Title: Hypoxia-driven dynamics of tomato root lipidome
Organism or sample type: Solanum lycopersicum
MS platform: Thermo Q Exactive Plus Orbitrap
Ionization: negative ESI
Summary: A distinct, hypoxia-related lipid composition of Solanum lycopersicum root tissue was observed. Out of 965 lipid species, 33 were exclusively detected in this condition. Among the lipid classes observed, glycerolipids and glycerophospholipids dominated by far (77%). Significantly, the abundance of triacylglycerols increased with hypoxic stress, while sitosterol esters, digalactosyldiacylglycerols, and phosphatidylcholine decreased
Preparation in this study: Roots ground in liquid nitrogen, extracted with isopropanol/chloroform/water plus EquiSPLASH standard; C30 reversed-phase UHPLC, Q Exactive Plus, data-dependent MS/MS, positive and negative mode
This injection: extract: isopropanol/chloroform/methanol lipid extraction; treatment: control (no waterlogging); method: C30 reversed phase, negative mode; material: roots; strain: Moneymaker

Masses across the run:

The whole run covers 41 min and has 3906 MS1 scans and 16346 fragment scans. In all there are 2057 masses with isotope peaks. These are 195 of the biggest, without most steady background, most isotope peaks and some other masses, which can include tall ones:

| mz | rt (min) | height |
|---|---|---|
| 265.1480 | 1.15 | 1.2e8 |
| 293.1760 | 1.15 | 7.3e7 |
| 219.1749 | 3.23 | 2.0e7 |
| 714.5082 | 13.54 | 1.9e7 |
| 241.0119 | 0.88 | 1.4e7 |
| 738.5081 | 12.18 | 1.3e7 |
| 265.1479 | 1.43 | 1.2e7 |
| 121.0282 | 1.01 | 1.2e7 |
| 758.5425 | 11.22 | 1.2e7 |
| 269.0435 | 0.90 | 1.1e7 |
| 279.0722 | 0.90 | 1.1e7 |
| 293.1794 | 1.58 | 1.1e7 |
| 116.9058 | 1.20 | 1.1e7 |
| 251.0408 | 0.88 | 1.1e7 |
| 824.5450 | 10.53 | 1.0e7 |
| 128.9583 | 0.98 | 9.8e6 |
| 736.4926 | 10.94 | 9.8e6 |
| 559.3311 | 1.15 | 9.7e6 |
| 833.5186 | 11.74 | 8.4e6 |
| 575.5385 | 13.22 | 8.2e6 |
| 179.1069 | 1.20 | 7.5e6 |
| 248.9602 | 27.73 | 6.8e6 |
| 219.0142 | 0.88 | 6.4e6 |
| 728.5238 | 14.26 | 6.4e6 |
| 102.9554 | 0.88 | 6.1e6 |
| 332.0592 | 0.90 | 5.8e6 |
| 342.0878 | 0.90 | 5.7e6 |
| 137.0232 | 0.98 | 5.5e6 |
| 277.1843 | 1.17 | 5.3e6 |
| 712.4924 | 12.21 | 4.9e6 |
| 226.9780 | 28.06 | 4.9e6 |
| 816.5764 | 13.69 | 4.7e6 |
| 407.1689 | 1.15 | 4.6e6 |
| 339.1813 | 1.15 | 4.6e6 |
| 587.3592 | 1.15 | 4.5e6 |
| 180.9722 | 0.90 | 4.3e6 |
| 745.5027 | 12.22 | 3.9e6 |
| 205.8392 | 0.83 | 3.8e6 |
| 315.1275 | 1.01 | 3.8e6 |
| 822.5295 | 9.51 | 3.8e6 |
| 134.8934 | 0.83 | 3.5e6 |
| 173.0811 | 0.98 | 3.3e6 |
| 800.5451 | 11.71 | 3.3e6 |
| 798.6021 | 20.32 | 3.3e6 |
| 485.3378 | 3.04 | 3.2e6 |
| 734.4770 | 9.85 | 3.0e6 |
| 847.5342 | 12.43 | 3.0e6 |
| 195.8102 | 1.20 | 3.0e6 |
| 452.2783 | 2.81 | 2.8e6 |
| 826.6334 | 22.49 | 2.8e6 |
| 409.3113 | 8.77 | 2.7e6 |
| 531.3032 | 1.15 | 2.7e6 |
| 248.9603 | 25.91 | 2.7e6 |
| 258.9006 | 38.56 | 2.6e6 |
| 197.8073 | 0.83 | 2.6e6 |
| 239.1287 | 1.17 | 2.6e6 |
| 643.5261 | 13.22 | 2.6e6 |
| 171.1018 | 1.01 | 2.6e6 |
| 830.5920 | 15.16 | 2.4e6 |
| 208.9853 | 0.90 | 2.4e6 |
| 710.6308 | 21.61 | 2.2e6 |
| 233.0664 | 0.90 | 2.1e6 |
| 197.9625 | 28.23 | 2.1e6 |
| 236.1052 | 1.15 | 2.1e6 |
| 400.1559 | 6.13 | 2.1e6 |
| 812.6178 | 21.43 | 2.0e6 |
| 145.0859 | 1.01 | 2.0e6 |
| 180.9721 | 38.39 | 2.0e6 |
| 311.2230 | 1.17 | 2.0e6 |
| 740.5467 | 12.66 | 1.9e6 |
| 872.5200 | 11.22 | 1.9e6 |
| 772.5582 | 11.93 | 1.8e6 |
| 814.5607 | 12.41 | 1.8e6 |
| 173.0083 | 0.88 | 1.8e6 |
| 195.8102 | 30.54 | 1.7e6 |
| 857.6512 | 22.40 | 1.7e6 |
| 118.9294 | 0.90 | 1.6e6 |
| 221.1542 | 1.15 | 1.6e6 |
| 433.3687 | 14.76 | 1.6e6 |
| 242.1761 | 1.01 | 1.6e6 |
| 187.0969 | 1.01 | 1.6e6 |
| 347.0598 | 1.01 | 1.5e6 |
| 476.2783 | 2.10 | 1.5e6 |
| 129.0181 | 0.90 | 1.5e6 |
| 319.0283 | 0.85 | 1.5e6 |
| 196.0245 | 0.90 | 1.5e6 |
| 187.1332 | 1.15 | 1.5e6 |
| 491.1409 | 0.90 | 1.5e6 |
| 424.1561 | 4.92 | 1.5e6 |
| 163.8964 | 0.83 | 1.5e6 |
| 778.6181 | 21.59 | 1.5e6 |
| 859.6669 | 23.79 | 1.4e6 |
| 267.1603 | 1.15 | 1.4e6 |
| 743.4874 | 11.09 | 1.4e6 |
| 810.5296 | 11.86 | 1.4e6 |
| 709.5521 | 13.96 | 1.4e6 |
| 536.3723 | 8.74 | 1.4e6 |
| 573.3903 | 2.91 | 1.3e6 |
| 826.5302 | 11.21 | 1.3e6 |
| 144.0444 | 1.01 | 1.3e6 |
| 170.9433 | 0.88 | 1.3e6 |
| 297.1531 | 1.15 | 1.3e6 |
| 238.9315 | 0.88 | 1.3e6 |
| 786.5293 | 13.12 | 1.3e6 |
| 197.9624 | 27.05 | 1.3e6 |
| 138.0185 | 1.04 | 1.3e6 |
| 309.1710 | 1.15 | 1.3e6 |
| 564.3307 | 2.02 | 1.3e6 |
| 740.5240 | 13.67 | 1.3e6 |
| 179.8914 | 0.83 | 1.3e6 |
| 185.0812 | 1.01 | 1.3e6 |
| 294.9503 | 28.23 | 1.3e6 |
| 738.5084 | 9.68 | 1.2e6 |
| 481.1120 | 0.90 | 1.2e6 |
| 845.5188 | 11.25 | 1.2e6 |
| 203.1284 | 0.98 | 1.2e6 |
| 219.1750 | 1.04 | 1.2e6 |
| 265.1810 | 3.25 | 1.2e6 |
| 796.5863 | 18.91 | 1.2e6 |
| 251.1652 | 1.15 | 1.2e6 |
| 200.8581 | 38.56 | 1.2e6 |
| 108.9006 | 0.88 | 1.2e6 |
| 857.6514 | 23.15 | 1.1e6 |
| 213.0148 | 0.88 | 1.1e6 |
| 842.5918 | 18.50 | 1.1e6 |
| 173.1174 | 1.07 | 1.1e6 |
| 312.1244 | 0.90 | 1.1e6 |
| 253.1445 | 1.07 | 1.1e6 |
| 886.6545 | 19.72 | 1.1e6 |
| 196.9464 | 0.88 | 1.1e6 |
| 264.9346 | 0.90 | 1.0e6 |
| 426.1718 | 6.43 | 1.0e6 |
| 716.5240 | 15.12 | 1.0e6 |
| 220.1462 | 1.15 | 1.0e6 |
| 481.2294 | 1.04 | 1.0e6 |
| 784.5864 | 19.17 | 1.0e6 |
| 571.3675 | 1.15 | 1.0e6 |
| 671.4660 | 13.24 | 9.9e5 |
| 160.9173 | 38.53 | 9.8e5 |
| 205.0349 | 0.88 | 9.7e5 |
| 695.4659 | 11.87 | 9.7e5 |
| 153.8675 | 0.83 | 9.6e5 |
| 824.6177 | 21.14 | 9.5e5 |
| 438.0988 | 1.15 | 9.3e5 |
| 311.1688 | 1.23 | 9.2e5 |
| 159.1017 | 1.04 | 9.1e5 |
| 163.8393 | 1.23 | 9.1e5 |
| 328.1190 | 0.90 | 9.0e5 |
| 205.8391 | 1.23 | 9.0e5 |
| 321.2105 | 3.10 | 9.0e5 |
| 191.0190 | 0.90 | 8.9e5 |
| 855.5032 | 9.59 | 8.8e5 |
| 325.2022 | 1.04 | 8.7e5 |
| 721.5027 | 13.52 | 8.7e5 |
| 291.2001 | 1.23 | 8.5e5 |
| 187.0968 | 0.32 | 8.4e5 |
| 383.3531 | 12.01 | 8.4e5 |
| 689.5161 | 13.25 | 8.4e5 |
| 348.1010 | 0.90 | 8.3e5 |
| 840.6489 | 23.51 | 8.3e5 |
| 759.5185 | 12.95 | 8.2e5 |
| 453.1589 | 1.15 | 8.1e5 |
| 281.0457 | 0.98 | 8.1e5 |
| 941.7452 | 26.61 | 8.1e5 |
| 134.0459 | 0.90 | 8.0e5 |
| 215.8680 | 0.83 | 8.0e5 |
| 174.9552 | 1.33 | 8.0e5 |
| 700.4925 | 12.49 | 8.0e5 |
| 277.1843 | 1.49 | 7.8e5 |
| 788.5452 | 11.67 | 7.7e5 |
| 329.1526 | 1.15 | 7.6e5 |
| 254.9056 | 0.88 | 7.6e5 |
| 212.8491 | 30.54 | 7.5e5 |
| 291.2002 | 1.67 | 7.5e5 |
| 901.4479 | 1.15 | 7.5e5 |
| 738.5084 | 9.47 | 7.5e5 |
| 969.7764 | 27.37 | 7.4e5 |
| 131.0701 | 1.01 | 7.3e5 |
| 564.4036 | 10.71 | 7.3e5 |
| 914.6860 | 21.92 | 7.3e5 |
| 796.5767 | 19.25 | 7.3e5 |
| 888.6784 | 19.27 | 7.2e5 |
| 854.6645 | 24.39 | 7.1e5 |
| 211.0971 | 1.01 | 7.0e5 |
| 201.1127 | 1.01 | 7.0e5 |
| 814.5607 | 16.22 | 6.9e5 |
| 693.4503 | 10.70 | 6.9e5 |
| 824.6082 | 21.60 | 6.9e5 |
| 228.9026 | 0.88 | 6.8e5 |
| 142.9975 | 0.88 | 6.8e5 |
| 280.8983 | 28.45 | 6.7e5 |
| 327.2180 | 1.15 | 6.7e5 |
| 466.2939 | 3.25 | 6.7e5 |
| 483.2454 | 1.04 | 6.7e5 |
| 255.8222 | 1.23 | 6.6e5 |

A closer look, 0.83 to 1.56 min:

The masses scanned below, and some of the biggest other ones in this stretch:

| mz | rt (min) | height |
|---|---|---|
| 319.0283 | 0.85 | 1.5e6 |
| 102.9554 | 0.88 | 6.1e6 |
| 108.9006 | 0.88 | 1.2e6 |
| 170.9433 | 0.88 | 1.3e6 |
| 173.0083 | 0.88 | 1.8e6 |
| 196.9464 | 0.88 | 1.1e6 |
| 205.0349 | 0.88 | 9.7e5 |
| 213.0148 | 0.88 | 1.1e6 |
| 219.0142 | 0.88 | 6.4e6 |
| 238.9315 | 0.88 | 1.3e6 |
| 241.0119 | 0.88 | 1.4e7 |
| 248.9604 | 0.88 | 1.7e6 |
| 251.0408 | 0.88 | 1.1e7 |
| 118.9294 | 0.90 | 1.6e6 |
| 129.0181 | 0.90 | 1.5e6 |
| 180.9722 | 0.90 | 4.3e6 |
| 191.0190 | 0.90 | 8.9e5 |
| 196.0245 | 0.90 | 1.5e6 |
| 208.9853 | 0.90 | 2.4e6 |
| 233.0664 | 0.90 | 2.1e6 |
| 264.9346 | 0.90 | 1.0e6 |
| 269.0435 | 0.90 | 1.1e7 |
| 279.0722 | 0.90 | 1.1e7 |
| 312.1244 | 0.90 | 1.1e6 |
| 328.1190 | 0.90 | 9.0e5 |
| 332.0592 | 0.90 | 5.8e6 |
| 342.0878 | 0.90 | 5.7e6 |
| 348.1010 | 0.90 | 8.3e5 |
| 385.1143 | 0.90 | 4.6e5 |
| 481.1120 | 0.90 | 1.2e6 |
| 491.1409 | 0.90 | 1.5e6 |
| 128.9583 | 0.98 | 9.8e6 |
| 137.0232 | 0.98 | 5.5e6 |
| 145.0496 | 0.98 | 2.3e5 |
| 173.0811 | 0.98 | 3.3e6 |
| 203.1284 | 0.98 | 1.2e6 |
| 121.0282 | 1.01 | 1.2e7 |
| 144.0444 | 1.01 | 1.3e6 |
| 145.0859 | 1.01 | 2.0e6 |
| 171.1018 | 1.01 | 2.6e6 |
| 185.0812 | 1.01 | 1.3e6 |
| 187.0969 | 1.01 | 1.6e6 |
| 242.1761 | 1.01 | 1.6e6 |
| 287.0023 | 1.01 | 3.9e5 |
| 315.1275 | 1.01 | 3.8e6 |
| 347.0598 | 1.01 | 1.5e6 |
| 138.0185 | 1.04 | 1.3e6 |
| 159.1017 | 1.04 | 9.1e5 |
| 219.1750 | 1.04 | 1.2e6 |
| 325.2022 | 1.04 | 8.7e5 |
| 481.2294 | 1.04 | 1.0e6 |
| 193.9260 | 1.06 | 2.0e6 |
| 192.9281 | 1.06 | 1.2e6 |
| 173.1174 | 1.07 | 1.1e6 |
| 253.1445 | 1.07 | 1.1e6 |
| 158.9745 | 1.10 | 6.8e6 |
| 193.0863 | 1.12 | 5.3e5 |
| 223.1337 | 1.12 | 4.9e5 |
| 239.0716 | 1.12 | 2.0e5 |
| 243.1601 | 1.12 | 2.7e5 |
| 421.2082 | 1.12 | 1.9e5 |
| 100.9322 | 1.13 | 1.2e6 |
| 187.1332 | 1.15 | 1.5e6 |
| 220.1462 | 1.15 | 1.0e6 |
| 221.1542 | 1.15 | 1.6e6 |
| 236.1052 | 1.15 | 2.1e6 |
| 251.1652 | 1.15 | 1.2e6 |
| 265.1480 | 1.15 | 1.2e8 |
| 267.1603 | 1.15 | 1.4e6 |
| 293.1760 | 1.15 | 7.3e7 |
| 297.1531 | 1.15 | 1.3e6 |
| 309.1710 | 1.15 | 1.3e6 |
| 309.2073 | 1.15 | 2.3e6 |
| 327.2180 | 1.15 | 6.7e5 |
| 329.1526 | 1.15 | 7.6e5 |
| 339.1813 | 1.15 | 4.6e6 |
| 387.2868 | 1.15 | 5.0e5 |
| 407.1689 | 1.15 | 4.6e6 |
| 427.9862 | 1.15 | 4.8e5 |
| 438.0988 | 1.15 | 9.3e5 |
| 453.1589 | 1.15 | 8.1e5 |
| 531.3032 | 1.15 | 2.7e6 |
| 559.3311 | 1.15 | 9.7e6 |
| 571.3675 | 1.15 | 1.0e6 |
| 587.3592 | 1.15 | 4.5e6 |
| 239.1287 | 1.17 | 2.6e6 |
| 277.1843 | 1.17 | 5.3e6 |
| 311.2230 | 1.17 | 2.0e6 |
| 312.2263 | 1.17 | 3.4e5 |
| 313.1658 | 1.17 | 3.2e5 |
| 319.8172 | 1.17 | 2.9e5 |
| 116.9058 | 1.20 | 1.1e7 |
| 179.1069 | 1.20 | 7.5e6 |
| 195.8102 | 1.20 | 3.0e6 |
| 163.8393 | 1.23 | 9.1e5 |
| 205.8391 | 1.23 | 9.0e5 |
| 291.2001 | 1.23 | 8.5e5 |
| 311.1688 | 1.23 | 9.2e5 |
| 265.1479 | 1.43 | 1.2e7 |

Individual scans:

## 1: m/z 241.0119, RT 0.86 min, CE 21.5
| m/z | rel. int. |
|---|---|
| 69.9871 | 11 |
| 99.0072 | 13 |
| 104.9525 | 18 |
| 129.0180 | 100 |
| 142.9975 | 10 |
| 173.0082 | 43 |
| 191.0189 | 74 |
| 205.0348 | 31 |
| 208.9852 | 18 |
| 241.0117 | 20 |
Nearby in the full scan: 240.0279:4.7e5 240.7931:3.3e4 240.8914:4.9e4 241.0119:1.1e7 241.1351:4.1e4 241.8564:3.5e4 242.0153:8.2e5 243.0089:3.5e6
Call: Best ion formula, uncertain: C7H10ClO7-. Another ion of the same compound would help confirm this.
Fragment ions:
173.0082 C6H5O6-
191.0189 C6H7O7- loss of CH3Cl
205.0348 C7H9O7- loss of HCl
208.9852 C6H6ClO6- loss of CH4O
241.0117 C7H10ClO7- precursor

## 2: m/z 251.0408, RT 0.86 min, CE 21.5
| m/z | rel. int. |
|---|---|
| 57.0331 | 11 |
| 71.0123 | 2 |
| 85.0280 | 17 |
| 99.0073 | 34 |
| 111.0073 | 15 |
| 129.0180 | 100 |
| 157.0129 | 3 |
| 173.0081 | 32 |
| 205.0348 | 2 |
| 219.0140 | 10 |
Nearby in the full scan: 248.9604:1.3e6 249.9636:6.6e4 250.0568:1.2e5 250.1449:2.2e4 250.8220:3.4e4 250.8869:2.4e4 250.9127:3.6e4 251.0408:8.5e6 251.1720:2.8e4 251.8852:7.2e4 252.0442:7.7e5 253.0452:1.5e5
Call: Elutes with scan 1, and together they fit one molecule, C7H10O7, as [M+Cl]- there and [M+HCOO]- here. That would make the ion C8H11O9-.

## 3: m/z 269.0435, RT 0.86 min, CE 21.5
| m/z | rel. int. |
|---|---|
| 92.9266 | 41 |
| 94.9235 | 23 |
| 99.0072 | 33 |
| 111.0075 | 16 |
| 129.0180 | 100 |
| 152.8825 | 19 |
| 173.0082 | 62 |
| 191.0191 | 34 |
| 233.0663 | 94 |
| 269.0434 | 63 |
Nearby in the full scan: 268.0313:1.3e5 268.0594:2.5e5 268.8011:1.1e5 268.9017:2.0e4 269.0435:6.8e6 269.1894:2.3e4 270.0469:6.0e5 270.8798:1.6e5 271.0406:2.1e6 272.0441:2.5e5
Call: Best ion formula, uncertain: C9H14ClO7-.

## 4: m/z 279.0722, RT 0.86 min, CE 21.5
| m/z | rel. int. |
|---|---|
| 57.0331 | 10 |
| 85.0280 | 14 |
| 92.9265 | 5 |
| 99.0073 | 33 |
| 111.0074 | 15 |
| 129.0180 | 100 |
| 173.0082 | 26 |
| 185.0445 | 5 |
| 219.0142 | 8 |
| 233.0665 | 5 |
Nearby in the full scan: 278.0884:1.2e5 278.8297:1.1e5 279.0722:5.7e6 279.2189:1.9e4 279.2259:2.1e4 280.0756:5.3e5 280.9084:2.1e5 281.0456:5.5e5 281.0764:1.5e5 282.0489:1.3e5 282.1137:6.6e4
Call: Comes out with scan 3, and together they fit one molecule, C9H14O7, as [M+Cl]- there and [M+HCOO]- here. The ion is then C10H15O9-.

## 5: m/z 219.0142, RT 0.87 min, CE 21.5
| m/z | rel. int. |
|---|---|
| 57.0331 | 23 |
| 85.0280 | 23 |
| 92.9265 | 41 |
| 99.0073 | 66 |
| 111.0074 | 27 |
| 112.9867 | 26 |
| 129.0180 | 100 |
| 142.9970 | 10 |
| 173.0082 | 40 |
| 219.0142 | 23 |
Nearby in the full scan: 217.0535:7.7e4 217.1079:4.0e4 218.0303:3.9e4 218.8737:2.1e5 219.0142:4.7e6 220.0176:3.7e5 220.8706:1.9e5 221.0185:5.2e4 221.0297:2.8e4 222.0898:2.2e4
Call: Best ion formula, uncertain: C7H7O8-. Another ion of the same compound would help confirm this.

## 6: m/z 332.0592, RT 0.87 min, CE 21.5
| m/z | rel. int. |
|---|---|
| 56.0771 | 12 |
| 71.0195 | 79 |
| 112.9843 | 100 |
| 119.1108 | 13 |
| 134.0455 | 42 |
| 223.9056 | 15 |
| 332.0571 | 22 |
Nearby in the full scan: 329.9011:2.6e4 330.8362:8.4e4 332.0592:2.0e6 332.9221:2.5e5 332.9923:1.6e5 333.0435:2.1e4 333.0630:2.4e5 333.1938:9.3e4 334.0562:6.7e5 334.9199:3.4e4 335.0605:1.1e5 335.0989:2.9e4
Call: Best ion formula, uncertain: C11H15ClN5O3S-. A better scan would help confirm this.

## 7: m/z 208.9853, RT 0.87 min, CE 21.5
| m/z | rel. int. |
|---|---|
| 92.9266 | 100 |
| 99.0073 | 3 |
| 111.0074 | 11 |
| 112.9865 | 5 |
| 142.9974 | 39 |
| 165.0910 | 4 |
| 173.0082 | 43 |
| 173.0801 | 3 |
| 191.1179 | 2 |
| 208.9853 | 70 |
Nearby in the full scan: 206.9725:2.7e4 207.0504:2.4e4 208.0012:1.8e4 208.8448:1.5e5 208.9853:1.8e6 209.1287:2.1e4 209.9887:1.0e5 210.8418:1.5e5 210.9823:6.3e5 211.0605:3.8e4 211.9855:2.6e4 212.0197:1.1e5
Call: Appears at about the same time as scan 1, whose fragments include this mass, so it may be a piece broken off in the ion source. Without that clue: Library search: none. No formula scored well. Precursor loses HCl to 173.0082, H3PO4 to 111.0074.

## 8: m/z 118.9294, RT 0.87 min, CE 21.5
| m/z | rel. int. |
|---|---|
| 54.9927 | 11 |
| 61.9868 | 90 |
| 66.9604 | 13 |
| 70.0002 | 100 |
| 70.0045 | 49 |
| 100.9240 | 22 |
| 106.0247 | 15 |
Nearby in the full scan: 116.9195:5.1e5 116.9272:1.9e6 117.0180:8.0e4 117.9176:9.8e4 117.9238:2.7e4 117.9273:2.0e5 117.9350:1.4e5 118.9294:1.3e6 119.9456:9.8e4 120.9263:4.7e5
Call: Reads as inorganic or metal-containing ion. A better scan would help confirm this.

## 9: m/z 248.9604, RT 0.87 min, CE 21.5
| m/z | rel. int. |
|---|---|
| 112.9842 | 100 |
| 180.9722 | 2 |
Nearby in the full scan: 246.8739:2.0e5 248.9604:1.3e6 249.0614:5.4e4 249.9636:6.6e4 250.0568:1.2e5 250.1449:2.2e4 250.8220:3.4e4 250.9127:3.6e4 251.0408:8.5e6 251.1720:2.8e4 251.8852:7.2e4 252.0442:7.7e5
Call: Reads as inorganic or metal-containing ion.

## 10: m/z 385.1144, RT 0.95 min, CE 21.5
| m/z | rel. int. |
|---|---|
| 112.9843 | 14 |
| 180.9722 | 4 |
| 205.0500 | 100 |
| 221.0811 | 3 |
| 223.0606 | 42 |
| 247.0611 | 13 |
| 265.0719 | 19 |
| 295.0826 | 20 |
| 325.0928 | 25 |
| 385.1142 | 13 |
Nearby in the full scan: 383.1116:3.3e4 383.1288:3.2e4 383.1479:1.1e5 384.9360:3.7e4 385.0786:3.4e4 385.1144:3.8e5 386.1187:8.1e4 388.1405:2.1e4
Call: Composition C17H21O10-; not identified further. Class: Cinnamic acids and derivatives.
Fragment ions:
205.0500 C11H9O4-
223.0606 C11H11O5-
247.0611 C13H11O5-
265.0719 C13H13O6-
295.0826 C14H15O7- loss of C3H6O3
325.0928 C15H17O8- loss of C2H4O2
385.1142 C17H21O10- precursor

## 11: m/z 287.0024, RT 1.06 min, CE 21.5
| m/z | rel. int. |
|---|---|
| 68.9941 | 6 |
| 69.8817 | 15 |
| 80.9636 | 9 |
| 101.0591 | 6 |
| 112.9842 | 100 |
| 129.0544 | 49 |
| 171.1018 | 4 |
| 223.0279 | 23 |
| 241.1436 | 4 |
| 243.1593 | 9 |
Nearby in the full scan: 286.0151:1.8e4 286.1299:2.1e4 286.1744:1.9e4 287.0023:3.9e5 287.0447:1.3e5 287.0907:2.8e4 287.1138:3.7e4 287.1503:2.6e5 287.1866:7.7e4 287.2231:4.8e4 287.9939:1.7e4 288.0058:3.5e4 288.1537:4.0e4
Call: Reads as inorganic or metal-containing ion. A better scan would help confirm this. The spectrum may be mixed.

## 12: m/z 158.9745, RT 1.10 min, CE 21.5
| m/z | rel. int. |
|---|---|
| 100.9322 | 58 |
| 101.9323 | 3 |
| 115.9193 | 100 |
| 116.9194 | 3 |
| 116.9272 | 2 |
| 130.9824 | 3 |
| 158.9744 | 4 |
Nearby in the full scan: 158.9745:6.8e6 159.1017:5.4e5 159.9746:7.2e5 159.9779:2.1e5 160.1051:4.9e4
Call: Reads as inorganic or metal-containing ion.

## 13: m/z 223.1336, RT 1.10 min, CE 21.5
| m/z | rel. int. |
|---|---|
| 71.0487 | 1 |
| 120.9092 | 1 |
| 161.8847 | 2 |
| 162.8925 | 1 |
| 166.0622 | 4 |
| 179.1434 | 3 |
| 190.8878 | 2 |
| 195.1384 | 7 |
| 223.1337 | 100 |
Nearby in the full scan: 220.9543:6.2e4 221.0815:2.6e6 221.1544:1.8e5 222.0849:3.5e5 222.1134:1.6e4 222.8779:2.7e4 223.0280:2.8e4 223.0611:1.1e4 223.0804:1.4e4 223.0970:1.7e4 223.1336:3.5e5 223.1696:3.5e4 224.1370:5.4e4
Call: Composition C13H19O3-; not identified further. A better scan would help confirm this.

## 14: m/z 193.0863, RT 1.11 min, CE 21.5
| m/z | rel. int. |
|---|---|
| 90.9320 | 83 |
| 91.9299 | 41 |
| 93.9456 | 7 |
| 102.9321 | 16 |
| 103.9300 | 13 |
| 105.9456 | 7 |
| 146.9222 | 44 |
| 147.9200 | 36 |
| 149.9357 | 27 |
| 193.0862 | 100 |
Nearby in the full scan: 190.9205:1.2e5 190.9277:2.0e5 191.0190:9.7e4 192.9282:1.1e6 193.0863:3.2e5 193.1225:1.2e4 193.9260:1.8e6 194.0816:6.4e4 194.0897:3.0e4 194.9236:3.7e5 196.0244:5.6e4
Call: Reads as inorganic or metal-containing ion. The spectrum may be mixed.

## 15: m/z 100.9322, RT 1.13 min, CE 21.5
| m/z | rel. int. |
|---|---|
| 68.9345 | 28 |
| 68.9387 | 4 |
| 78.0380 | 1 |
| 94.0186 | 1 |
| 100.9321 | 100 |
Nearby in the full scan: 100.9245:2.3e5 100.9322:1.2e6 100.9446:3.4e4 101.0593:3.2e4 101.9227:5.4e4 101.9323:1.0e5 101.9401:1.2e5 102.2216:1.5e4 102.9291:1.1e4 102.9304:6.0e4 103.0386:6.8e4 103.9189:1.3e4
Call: Reads as inorganic or metal-containing ion.

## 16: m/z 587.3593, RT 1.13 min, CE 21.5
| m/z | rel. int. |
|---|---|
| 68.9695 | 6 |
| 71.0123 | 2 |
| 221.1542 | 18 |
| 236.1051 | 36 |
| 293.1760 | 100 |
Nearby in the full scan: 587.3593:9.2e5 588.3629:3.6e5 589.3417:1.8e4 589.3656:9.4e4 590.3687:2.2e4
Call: Best ion formula, uncertain: C34H51O8-.
Fragment ions:
221.1542 C14H21O2-
236.1051 C13H16O4-•
293.1760 C17H25O4-

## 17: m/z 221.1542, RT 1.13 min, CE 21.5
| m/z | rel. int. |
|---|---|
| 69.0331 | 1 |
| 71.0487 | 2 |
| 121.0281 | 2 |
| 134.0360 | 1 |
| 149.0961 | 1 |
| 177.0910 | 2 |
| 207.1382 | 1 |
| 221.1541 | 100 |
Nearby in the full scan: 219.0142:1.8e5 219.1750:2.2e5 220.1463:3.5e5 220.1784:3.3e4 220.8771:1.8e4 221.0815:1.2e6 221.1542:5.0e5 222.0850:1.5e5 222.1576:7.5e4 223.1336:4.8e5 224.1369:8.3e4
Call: Appears at about the same time as scan 16, which has this ion among its fragments, so it may be a piece formed before the scan. Going by this scan only: Best ion formula, uncertain: C14H21O2-. A better scan would help confirm this. The spectrum may be mixed.

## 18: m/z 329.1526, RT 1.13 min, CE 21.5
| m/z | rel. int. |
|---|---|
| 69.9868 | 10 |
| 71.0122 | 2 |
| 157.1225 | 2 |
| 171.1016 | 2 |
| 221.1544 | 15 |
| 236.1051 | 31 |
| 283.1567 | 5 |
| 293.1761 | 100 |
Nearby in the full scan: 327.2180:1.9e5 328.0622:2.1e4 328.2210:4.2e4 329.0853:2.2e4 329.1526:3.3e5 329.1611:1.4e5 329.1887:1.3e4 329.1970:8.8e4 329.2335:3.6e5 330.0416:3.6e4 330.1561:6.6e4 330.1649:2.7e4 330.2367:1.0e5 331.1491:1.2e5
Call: Ion C17H26ClO4-, likely [M+Cl]- of C17H26O4; structure open. The spectrum may be mixed.
Fragment ions:
221.1544 C14H21O2-
293.1761 C17H25O4- loss of HCl

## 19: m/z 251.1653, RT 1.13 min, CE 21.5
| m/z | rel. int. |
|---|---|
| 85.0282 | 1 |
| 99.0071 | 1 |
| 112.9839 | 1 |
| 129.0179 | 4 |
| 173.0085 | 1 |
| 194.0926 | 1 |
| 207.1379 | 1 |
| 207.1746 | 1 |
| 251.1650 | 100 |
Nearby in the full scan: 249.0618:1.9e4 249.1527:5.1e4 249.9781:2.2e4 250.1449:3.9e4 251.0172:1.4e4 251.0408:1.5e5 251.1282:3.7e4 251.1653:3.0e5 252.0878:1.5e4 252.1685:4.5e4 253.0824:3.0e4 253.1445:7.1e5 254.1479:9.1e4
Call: Best ion formula, uncertain: C15H23O3-. A better scan would help confirm this.

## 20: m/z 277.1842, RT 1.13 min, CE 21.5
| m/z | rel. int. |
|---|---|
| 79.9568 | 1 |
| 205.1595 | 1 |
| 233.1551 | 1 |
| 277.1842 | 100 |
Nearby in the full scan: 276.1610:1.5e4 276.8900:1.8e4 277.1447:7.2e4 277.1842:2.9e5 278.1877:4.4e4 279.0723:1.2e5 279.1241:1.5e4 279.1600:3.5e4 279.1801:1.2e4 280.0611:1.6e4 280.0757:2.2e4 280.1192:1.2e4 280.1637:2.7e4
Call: Composition C14H29O3S-; not identified further. Class: Organic sulfonic acids and derivatives. A better scan would help confirm this.
Fragment ions:
205.1595 C14H21O-
277.1842 C14H29O3S- precursor

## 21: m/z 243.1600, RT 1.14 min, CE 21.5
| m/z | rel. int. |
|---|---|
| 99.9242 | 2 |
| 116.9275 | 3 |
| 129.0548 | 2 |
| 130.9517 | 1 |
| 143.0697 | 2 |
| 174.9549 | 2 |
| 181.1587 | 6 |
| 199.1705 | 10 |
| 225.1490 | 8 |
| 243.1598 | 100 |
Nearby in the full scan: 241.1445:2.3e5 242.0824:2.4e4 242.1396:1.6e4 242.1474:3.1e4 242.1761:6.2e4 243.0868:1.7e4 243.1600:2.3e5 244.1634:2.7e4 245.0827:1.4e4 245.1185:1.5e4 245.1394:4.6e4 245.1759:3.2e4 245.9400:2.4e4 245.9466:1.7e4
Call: Ion C13H23O4-, likely [M-H]- of C13H24O4; structure open. Class: Fatty Acyls. A better scan would help confirm this.
Fragment ions:
129.0548 C6H9O3-
181.1587 C12H21O- loss of CH2O3
199.1705 C12H23O2- loss of CO2
225.1490 C13H21O3- loss of H2O
243.1598 C13H23O4- precursor

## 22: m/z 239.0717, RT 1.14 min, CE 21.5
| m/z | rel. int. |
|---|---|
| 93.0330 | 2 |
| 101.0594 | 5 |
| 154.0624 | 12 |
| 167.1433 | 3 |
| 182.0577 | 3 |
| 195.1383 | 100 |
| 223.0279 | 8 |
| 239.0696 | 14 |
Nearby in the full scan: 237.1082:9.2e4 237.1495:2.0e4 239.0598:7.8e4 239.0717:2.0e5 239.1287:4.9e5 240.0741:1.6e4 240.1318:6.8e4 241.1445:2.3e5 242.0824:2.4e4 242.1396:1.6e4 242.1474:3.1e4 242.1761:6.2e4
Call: Best ion formula, uncertain: C15H11O3-. Much of the strong signal is not assigned to this ion. The spectrum may be mixed.

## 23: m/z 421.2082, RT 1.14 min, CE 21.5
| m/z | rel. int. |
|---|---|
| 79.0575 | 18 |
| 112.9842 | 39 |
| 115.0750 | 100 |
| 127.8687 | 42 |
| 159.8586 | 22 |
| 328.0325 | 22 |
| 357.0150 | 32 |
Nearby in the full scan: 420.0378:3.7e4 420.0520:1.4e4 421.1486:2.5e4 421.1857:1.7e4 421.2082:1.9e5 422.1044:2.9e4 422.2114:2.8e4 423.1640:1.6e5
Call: Best ion formula, uncertain: C19H33O10-. A better scan would help confirm this.

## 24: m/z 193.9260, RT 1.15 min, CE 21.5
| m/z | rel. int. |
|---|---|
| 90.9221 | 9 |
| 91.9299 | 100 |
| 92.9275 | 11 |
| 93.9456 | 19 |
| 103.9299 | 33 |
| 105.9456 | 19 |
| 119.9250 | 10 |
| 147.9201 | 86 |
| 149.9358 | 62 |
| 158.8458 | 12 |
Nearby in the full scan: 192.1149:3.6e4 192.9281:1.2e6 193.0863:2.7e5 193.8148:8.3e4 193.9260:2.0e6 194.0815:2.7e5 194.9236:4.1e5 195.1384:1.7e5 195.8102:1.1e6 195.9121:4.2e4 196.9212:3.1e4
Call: Reads as inorganic or metal-containing ion.

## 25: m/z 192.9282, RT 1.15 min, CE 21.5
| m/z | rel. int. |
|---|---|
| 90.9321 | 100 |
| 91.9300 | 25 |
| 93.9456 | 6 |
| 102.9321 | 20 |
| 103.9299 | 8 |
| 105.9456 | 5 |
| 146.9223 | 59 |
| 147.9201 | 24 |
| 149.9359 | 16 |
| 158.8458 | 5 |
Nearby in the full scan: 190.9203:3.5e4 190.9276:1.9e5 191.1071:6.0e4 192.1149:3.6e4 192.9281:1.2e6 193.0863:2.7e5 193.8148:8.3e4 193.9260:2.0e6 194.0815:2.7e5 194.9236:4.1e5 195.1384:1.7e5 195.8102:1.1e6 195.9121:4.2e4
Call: Reads as inorganic or metal-containing ion.

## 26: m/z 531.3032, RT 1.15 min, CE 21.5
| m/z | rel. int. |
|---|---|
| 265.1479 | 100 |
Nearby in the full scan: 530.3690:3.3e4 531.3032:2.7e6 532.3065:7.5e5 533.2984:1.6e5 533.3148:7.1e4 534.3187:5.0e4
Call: Composition C24H51O8S2-; not identified further. Class: Organic sulfuric acids and derivatives. Another ion of the same compound would help confirm this.
Fragment ions:
265.1479 C12H25O4S-

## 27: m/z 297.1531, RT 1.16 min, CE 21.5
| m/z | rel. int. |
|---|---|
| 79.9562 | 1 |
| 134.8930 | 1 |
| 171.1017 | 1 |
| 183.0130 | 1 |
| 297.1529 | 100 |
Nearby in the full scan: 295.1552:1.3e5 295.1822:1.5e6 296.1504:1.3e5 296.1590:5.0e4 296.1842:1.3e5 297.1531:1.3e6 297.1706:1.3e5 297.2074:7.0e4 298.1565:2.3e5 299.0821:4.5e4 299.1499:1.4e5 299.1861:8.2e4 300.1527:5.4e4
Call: Composition C16H25O3S-; not identified further. A better scan would help confirm this.

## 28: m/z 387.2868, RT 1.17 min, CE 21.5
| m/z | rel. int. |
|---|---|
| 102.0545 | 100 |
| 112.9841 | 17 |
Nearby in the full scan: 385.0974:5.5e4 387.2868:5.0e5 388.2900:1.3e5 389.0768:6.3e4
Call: Best ion formula, uncertain: C20H39N2O5-. A better scan would help confirm this.

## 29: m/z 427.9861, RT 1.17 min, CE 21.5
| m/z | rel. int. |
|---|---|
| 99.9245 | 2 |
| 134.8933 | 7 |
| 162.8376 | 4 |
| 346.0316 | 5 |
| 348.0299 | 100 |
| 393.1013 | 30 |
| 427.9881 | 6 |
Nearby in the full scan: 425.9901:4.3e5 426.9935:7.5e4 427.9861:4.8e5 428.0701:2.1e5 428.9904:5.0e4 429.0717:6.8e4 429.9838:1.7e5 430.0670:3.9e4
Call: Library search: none. Tentative formulas, best first: C14H10N3O9S2-, score 0.11. Precursor loses SO3 to 348.0299.

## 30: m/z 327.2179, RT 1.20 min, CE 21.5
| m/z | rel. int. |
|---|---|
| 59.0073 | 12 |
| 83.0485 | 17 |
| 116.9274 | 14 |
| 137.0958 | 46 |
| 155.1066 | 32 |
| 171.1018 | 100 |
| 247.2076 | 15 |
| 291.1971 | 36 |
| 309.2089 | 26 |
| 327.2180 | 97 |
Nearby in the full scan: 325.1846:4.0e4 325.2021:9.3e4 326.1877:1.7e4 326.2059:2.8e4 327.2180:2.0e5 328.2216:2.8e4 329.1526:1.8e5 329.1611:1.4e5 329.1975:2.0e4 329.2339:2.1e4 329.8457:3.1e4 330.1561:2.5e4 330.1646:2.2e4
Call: Composition C18H31O5-; not identified further.
Fragment ions:
171.1018 C9H15O3-
247.2076 C17H27O- loss of CH4O4
291.1971 C18H27O3- loss of 2 H2O
327.2180 C18H31O5- precursor

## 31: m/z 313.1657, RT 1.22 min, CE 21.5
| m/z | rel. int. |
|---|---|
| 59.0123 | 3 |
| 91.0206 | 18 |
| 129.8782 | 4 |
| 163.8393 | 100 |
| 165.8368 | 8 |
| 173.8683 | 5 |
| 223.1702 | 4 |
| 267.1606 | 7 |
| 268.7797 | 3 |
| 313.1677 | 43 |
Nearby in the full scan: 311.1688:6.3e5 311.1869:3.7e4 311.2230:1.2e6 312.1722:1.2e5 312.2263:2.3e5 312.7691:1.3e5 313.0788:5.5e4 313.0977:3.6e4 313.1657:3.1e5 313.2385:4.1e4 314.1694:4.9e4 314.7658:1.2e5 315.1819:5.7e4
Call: Best ion formula, uncertain: C16H25O6-. Much of the strong signal is not assigned to this ion.

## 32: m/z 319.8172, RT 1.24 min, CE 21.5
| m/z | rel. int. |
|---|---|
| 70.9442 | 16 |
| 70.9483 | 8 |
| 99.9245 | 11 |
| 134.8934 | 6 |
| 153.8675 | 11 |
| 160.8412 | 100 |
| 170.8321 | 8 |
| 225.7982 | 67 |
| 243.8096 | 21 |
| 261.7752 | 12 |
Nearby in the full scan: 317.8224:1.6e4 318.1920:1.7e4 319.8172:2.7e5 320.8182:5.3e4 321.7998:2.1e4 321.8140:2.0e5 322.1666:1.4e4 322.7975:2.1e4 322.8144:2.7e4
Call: Reads as inorganic or metal-containing ion.

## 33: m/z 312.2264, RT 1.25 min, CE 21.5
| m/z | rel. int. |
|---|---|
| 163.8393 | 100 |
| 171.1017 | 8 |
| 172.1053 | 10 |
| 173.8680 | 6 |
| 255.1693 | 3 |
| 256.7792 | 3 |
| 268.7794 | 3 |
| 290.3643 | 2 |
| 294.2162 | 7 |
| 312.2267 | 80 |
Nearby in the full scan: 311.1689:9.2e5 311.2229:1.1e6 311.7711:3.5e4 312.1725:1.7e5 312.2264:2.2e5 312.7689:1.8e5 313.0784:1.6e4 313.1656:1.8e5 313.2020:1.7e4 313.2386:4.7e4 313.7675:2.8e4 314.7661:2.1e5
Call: Best ion formula, uncertain: C18H31O4-. What was isolated is the M+1 isotope of that ion. The spectrum may be mixed.

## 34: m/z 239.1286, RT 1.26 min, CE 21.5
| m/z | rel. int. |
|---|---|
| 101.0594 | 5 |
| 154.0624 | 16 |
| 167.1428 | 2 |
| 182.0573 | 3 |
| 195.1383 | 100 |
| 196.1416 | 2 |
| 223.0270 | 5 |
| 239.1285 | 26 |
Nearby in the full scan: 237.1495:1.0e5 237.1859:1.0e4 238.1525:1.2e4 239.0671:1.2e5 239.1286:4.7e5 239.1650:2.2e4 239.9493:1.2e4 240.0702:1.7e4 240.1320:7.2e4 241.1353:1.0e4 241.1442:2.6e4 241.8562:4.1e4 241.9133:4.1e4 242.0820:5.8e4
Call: Ion C13H19O4-, likely [M-H]- of C13H20O4; structure open. A better scan would help confirm this.
Fragment ions:
195.1383 C12H19O2- loss of CO2
239.1285 C13H19O4- precursor

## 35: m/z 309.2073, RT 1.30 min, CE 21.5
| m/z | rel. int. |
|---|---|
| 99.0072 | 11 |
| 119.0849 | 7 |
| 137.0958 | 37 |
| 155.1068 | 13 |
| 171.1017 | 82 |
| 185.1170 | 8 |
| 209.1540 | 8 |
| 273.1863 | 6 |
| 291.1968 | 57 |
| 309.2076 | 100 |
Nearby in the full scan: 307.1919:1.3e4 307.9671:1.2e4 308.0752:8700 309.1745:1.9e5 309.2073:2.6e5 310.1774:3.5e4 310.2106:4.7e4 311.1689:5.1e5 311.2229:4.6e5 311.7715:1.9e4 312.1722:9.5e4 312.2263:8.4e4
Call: Composition C18H29O4-; not identified further. A better scan would help confirm this.
Fragment ions:
155.1068 C9H15O2-
171.1017 C9H15O3-
209.1540 C13H21O2-
273.1863 C18H25O2- loss of 2 H2O
291.1968 C18H27O3- loss of H2O
309.2076 C18H29O4- precursor

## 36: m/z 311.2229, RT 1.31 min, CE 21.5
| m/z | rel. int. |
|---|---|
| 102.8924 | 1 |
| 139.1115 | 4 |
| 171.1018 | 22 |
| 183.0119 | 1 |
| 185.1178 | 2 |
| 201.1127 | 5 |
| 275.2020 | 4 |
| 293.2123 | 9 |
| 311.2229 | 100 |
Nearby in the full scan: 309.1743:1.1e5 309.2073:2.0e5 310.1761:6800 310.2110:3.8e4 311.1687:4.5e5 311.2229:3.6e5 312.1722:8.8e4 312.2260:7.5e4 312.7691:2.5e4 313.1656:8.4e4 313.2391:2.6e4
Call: Ion C18H31O4-, likely [M-H]- of C18H32O4; structure open. The spectrum may be mixed.
Chance of each structure for C18H32O4 [M-H]-:
CCCCCC1OC1CC1OC1CCCCCCCC(=O)O, p=0.18
none of these, p=0.82
Fragment ions:
171.1018 C9H15O3-
185.1178 C10H17O3-
201.1127 C10H17O4-
275.2020 C18H27O2- loss of 2 H2O
293.2123 C18H29O3- loss of H2O
311.2229 C18H31O4- precursor

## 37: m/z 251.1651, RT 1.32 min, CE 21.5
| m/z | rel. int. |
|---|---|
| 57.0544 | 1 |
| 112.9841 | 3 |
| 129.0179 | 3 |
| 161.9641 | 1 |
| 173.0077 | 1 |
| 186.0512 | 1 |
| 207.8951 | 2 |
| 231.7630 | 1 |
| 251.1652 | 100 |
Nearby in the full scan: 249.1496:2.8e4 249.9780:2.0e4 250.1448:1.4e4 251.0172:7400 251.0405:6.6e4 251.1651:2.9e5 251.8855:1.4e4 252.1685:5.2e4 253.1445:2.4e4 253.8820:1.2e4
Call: Best ion formula, uncertain: C15H23O3-. A better scan would help confirm this.

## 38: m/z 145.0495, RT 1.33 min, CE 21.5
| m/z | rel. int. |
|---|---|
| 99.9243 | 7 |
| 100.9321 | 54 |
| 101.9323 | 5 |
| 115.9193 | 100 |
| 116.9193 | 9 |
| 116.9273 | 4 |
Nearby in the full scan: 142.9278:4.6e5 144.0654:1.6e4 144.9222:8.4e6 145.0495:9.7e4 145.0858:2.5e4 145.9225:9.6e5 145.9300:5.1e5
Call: Reads as inorganic or metal-containing ion. The spectrum may be mixed.

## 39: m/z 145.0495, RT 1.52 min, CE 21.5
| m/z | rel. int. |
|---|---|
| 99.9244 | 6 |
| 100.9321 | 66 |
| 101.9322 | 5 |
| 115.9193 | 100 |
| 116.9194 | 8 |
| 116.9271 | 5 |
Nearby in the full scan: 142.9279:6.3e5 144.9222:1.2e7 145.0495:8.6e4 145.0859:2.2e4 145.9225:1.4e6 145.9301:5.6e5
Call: Reads as inorganic or metal-containing ion. The spectrum may be mixed.

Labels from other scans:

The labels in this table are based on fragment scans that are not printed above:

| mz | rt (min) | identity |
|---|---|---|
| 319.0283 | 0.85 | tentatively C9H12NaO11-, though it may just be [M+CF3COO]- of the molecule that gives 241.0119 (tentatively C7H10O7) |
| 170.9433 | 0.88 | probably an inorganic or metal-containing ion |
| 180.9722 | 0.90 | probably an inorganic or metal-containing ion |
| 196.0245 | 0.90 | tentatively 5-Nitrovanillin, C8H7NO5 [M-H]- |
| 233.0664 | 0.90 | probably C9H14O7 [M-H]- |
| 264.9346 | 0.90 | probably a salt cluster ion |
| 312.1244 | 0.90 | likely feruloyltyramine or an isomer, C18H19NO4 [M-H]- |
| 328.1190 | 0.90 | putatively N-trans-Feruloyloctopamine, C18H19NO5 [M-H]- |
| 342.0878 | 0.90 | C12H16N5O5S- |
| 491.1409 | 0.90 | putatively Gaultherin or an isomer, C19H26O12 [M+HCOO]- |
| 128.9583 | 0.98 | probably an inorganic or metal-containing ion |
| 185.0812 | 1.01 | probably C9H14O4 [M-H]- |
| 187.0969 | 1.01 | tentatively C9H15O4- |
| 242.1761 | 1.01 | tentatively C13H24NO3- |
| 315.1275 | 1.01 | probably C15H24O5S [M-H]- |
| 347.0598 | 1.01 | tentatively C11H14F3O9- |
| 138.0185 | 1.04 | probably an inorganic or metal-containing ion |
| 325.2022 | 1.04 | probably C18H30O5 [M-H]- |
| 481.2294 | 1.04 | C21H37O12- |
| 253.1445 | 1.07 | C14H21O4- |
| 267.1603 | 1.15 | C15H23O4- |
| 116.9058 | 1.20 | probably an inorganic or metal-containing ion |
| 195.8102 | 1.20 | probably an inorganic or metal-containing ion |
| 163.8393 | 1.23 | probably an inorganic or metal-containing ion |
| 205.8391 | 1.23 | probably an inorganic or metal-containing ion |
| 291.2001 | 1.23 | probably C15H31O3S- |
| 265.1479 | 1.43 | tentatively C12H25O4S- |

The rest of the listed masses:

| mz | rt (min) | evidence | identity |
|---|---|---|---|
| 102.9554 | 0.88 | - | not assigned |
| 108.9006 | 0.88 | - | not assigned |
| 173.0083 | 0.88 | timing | probably an in-source fragment of the molecule that gives 241.0119 (tentatively C7H10O7) |
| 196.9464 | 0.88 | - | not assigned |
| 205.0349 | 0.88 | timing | probably [M-H]- of the molecule that gives 241.0119 (tentatively C7H10O7) |
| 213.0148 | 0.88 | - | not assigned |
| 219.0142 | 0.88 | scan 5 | tentatively C7H7O8- |
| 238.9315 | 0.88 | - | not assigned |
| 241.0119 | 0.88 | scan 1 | tentatively C7H10ClO7-, which with 205.0349, 251.0408, 173.0083, 191.0190 and 208.9853 fits [M+Cl]- of C7H10O7 |
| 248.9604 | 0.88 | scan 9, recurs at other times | probably an inorganic or metal-containing ion (perhaps background, or a peak's tail) |
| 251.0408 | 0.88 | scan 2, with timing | probably [M+HCOO]- of the molecule that gives 241.0119 (tentatively C7H10O7) |
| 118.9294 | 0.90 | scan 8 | probably an inorganic or metal-containing ion |
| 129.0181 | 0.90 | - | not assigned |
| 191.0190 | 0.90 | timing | probably an in-source fragment of the molecule that gives 241.0119 (tentatively C7H10O7) |
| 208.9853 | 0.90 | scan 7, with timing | probably an in-source fragment of the molecule that gives 241.0119 (tentatively C7H10O7) |
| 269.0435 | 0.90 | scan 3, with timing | probably [M+Cl]- of the molecule that gives 233.0664 (C9H14O7) |
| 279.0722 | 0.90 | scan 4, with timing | probably [M+HCOO]- of the molecule that gives 233.0664 (C9H14O7) |
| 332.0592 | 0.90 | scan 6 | tentatively C11H15ClN5O3S- |
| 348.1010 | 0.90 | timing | probably [M+Cl]- of the molecule that gives 312.1244 (likely feruloyltyramine or an isomer) |
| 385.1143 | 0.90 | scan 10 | C17H21O10- |
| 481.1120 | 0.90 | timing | probably [M+Cl]- of the molecule that gives 491.1409 (putatively Gaultherin or an isomer) |
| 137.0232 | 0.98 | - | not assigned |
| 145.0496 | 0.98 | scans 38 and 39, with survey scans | probably an isotope peak of 144.0444 |
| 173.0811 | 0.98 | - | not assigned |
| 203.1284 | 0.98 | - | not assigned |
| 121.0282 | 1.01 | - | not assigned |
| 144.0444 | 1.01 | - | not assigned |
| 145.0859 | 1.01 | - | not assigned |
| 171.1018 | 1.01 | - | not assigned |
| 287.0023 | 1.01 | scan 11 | probably an inorganic or metal-containing ion |
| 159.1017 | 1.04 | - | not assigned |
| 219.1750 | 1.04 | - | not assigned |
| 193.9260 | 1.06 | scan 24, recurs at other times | probably an inorganic or metal-containing ion (perhaps background, or a peak's tail) |
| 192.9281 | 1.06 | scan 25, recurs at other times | probably an inorganic or metal-containing ion (perhaps background, or a peak's tail) |
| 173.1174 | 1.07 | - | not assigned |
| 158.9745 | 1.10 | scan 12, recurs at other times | probably an inorganic or metal-containing ion (perhaps background, or a peak's tail) |
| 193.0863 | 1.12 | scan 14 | probably an inorganic or metal-containing ion |
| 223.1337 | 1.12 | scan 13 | probably C13H19O3- |
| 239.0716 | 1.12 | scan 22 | tentatively C15H11O3- (the spectrum may be mixed) |
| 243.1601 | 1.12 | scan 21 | probably C13H24O4 [M-H]- |
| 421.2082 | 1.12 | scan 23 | tentatively C19H33O10- |
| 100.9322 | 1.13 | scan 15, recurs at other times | probably an inorganic or metal-containing ion (perhaps background, or a peak's tail) |
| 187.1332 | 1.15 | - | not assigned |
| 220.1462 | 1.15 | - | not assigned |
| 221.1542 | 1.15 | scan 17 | tentatively C14H21O2- (the spectrum may be mixed) |
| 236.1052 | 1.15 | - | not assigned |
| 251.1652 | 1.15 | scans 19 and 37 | tentatively C15H23O3- |
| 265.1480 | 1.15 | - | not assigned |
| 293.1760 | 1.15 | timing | probably [M-H]- of the molecule that gives 329.1526 (C17H26O4) |
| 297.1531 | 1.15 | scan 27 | probably C16H25O3S- |
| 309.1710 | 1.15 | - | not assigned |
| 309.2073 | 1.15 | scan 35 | probably C18H29O4- |
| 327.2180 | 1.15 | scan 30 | C18H31O5- |
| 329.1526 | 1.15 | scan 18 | probably C17H26O4 [M+Cl]- (the spectrum may be mixed) |
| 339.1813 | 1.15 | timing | probably [M+HCOO]- of the molecule that gives 329.1526 (C17H26O4) |
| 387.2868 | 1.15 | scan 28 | tentatively C20H39N2O5- |
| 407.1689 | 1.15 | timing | probably [M+CF3COO]- of the molecule that gives 329.1526 (C17H26O4) |
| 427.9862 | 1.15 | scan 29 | not assigned |
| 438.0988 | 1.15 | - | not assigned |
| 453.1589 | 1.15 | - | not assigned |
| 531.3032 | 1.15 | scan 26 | probably C24H51O8S2- |
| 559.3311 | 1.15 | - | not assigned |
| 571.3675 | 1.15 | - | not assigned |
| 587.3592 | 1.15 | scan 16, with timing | probably [2M-H]- of the molecule that gives 329.1526 (C17H26O4) |
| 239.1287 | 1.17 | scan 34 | probably C13H20O4 [M-H]- |
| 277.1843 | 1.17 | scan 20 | probably C14H29O3S- |
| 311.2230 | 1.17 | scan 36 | probably C18H32O4 [M-H]- (the spectrum may be mixed) |
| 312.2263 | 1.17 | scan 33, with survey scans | probably an isotope peak of 311.2230 |
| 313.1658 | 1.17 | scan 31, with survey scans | probably an isotope peak of 311.1688, and not the ion that its scan alone suggests |
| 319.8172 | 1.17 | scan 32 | probably an inorganic or metal-containing ion |
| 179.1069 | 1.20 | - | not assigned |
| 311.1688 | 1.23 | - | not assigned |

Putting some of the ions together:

- At 0.88 min, 6 masses probably come from one molecule, C7H10O7: 241.0119 [M+Cl]-, 205.0349 [M-H]-, 251.0408 [M+HCOO]-, 173.0083 fragment, 191.0190 fragment and 208.9853 fragment.
- At 0.90 min, 2 masses probably come from one molecule, putatively Gaultherin or an isomer (C19H26O12): 491.1409 [M+HCOO]- and 481.1120 [M+Cl]-.
- At 0.90 min, 2 masses probably come from one molecule, likely feruloyltyramine or an isomer (C18H19NO4): 312.1244 [M-H]- and 348.1010 [M+Cl]-.
- At 0.90 min, 3 masses probably come from one molecule, C9H14O7: 233.0664 [M-H]-, 279.0722 [M+HCOO]- and 269.0435 [M+Cl]-.
- At 1.15 min, 5 masses probably come from one molecule, C17H26O4: 329.1526 [M+Cl]-, 293.1760 [M-H]-, 339.1813 [M+HCOO]-, 407.1689 [M+CF3COO]- and 587.3592 [2M-H]-.